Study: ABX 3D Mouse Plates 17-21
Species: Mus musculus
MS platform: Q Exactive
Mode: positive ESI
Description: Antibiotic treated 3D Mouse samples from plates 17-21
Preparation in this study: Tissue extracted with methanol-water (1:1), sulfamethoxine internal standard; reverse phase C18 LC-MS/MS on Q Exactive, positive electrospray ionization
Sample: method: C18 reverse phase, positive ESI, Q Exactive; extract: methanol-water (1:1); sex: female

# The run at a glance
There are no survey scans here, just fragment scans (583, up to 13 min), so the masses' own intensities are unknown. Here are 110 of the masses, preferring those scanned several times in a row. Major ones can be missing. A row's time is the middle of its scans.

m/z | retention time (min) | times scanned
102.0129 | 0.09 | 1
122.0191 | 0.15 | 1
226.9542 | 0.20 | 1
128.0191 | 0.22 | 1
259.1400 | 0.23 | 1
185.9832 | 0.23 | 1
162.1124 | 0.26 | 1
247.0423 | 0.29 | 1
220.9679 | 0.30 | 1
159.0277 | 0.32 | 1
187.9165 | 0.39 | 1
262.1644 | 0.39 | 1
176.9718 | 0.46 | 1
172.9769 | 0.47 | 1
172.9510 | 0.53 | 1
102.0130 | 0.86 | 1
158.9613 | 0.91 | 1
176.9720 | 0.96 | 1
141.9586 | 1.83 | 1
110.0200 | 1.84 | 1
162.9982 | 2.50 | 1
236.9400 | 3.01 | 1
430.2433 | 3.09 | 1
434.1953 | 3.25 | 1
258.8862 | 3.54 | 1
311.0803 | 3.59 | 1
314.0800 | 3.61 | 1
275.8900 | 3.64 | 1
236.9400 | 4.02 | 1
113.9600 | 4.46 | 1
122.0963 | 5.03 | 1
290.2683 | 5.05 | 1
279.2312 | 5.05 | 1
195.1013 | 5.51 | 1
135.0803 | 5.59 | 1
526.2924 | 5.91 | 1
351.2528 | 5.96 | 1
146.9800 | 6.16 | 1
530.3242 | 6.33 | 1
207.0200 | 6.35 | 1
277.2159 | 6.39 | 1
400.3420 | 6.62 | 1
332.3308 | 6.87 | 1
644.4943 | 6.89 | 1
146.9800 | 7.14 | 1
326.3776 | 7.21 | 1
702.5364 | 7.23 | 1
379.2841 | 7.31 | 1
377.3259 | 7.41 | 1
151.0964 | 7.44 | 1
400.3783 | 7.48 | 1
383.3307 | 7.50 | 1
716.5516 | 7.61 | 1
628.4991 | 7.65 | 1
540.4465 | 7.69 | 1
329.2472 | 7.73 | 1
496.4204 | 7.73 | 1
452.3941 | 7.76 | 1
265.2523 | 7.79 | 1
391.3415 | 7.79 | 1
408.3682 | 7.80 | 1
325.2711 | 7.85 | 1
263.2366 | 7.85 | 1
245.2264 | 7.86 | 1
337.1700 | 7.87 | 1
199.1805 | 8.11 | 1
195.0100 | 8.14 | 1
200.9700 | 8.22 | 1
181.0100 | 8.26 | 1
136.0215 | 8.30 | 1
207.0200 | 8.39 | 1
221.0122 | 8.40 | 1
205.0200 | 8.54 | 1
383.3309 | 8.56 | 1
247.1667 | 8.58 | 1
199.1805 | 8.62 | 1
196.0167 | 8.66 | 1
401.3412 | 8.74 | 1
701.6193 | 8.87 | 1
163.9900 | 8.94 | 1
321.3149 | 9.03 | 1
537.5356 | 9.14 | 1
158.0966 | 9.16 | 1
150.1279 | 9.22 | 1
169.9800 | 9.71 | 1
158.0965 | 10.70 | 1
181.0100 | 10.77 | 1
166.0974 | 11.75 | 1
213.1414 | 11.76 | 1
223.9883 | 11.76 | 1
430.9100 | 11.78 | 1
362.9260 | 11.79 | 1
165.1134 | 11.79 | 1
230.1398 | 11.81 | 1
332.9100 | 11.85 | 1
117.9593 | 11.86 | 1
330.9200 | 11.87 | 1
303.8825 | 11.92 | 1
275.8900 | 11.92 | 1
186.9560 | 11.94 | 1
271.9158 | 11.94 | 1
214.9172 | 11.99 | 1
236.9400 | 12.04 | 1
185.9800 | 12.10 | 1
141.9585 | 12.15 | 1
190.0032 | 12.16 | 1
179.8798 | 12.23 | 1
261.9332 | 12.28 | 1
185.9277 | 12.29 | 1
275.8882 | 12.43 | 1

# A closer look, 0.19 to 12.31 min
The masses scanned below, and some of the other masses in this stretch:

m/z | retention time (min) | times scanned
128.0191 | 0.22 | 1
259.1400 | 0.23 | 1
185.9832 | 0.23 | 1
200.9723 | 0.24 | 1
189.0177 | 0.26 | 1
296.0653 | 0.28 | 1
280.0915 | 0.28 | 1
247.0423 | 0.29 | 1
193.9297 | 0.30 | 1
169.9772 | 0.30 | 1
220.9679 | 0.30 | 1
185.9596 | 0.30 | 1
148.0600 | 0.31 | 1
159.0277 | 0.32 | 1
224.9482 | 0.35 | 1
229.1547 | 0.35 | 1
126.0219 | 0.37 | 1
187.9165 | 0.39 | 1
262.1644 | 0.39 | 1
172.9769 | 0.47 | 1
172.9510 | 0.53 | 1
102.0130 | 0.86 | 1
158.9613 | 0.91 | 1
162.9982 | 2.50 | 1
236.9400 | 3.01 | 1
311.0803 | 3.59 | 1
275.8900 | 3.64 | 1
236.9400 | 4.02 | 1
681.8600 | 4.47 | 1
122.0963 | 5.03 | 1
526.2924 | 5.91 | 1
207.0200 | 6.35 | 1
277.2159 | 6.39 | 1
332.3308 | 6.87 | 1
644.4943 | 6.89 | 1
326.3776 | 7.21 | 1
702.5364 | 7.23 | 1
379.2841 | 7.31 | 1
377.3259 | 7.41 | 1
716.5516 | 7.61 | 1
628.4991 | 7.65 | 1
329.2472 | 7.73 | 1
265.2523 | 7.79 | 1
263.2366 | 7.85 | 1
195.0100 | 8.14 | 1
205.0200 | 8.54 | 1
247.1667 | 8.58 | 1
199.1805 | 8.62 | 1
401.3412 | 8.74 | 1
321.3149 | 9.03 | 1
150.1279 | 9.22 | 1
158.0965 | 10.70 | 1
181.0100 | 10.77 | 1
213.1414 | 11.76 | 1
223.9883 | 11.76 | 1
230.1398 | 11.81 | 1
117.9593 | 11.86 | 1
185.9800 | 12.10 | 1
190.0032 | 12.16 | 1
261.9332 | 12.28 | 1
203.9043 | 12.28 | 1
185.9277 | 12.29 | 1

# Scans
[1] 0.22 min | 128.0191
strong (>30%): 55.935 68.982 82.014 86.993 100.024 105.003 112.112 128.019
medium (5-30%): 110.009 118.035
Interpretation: Reads as magnesium adduct ion (MgC3H6NO3+). Confidence 0.86.

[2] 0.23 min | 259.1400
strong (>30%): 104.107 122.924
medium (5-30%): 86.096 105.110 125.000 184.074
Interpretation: Best ion formula, uncertain: C10H19N4O4+. This ion alone may not settle the call. Confidence 0.66.
Fragment ions:
  86.096 = C5H12N+
  104.107 = C5H14NO+

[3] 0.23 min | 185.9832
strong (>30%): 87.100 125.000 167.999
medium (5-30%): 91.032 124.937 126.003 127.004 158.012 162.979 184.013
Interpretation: Reads as inorganic or metal-containing ion. A better scan would help confirm this. Confidence 0.78.

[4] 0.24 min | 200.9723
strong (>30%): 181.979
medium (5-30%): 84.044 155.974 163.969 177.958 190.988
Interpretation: Reads as inorganic or metal-containing ion. Confidence 0.80.

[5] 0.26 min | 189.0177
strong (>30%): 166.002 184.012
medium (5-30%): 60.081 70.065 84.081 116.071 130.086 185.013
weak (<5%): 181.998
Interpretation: Unassigned.

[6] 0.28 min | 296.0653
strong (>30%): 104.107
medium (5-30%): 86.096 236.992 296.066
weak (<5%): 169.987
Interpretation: Likely Glycero-3-phosphocholine, C[N+](C)(C)CCOP(=O)([O-])OCC(O)CO (C8H20NO6P, [M+K]+). Confidence 0.82. Class: Glycerophospholipids.
Ranked candidates for C8H20NO6P [M+K]+:
  Glycero-3-phosphocholine, C[N+](C)(C)CCOP(=O)([O-])OCC(O)CO 0.82
  other 0.18
Fragment ions:
  86.096 = C5H12N+
  104.107 = C5H14NO+ choline
  236.992 = C5H11KO6P+ (loss of C3H9N)
  296.066 = precursor

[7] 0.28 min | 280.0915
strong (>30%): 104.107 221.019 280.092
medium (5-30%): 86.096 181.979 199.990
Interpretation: Elutes with scan 6, and the two masses fit one molecule, C8H20NO6P, as [M+K]+ there and [M+Na]+ here. Best structure, with high confidence: Glycero-3-phosphocholine, C[N+](C)(C)CCOP(=O)([O-])OCC(O)CO (C8H20NO6P, [M+Na]+). Confidence 0.95. Class: Glycerophospholipids.
Ranked candidates for C8H20NO6P [M+Na]+:
  Glycero-3-phosphocholine, C[N+](C)(C)CCOP(=O)([O-])OCC(O)CO 0.95
  other 0.05
Fragment ions:
  86.096 = C5H12N+
  104.107 = C5H14NO+ choline
  221.019 = C5H11NaO6P+ (loss of C3H9N)
  280.092 = precursor

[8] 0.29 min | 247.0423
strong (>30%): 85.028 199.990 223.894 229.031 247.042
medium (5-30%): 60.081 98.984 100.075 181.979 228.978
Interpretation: Best ion formula, uncertain: C7H12NaO8+. A better scan would help confirm this.

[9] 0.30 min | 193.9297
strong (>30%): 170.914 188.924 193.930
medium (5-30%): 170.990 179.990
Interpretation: Reads as inorganic or metal-containing ion. Confidence 0.80.

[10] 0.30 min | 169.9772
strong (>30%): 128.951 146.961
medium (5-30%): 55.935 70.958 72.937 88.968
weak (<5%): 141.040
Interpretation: Reads as inorganic or metal-containing ion. Confidence 0.80.

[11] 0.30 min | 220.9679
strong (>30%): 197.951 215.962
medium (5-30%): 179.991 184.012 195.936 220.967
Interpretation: Reads as inorganic or metal-containing ion. Confidence 0.80.

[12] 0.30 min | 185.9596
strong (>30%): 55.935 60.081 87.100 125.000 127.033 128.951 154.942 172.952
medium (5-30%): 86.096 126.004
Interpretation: No confident match or formula.

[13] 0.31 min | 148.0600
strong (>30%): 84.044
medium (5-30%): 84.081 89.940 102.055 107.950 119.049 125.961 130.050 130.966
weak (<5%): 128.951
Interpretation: Likely glutamic acid, NC(CCC(=O)O)C(=O)O (C5H9NO4, [M+H]+). Confidence 0.85. Class: Carboxylic acids and derivatives. A better scan would help confirm this.
Ranked candidates for C5H9NO4 [M+H]+:
  glutamic acid, NC(CCC(=O)O)C(=O)O 0.85
  other 0.15
Fragment ions:
  84.044 = C4H6NO+ (loss of CH2O2 + H2O)
  102.055 = C4H8NO2+ (loss of CH2O2)
  130.050 = C5H8NO3+ (loss of H2O)

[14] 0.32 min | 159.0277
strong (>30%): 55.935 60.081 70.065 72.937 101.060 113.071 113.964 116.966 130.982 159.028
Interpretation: Reads as inorganic or metal-containing ion. A better scan would help confirm this. Confidence 0.78.

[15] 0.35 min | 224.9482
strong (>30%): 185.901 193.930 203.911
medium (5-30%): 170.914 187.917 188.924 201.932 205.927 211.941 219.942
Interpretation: Reads as inorganic or metal-containing ion. Confidence 0.80.

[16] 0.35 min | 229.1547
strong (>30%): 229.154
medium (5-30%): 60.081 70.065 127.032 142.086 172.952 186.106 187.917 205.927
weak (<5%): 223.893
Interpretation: The ion is C11H21N2O3+. A better scan would help confirm this.

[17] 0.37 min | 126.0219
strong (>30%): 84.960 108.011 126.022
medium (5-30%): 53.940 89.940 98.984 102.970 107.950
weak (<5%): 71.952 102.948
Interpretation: Best structure, with high confidence: Taurine, NCCS(=O)(=O)O (C2H7NO3S, [M+H]+).

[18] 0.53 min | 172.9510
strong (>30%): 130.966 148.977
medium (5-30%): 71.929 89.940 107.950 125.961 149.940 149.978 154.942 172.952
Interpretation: Reads as inorganic or metal-containing ion. Confidence 0.80.

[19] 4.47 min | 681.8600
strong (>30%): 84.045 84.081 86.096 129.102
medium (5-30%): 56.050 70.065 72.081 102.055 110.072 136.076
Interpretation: No confident match or formula.

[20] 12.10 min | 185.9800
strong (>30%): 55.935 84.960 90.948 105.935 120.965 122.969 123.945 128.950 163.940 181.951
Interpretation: Reads as inorganic or metal-containing ion. Confidence 0.80.

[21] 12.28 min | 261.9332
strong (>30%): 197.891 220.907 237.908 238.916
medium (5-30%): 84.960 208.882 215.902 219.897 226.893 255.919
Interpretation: Reads as inorganic or metal-containing ion. Confidence 0.80.

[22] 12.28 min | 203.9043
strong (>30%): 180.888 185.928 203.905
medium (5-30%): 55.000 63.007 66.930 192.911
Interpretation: Reads as inorganic or metal-containing ion. Confidence 0.80.

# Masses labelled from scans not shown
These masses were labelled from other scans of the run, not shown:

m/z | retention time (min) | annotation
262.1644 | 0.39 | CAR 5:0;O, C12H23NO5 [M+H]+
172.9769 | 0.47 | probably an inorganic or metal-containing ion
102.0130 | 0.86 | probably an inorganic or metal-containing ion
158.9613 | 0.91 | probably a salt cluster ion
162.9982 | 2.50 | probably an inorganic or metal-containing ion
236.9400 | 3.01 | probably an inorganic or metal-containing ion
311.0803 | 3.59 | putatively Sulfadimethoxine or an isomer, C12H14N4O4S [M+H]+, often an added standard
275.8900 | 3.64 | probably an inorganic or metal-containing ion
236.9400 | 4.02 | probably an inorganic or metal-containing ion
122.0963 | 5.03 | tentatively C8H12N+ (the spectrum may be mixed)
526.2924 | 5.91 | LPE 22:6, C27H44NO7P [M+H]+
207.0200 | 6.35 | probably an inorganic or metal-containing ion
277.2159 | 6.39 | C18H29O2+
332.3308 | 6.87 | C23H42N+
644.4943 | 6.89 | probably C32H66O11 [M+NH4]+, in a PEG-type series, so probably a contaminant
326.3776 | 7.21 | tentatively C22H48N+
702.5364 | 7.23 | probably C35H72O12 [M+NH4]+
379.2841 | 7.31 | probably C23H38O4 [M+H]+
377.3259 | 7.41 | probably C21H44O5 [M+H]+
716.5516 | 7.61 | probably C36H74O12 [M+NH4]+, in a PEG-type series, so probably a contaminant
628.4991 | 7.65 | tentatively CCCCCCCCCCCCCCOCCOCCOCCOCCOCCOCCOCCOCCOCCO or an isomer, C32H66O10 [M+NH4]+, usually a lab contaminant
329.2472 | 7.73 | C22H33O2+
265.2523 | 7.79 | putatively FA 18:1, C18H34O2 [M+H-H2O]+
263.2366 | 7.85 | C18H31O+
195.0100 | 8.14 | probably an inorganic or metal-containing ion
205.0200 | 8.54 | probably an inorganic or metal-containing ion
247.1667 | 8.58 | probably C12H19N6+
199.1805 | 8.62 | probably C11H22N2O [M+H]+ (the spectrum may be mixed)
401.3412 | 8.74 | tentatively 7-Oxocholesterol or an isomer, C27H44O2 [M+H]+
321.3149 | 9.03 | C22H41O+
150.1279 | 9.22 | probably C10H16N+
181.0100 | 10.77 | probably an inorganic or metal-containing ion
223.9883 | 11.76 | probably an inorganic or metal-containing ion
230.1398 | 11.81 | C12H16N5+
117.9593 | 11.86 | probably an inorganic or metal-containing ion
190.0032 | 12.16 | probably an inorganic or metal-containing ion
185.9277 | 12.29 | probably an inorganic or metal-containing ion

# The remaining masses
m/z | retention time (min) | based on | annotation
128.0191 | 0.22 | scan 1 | probably a magnesium adduct ion
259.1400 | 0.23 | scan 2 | tentatively C10H19N4O4+
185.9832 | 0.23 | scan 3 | probably an inorganic or metal-containing ion
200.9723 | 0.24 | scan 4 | probably an inorganic or metal-containing ion
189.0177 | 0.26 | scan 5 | unlabelled
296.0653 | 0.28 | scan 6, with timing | probably [M+K]+ of the molecule that gives 280.0915 (Glycero-3-phosphocholine)
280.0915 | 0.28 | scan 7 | Glycero-3-phosphocholine, C8H20NO6P [M+Na]+
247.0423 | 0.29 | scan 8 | tentatively C7H12NaO8+
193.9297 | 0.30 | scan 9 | probably an inorganic or metal-containing ion
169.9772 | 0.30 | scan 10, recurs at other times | probably an inorganic or metal-containing ion (perhaps background, or a peak's tail)
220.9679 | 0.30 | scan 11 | probably an inorganic or metal-containing ion
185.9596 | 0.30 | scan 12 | unlabelled
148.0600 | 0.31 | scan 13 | likely glutamic acid, C5H9NO4 [M+H]+
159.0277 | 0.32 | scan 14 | probably an inorganic or metal-containing ion
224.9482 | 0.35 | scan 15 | probably an inorganic or metal-containing ion
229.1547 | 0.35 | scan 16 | probably C11H21N2O3+
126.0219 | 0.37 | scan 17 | likely Taurine, C2H7NO3S [M+H]+
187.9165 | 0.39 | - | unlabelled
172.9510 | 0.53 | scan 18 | probably an inorganic or metal-containing ion
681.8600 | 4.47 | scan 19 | unlabelled
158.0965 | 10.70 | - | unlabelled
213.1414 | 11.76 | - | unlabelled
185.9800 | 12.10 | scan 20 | probably an inorganic or metal-containing ion
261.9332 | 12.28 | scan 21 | probably an inorganic or metal-containing ion
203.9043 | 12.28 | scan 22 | probably an inorganic or metal-containing ion

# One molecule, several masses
- At 0.28 min, 2 masses probably come from one molecule, Glycero-3-phosphocholine (C8H20NO6P): 280.0915 [M+Na]+ and 296.0653 [M+K]+.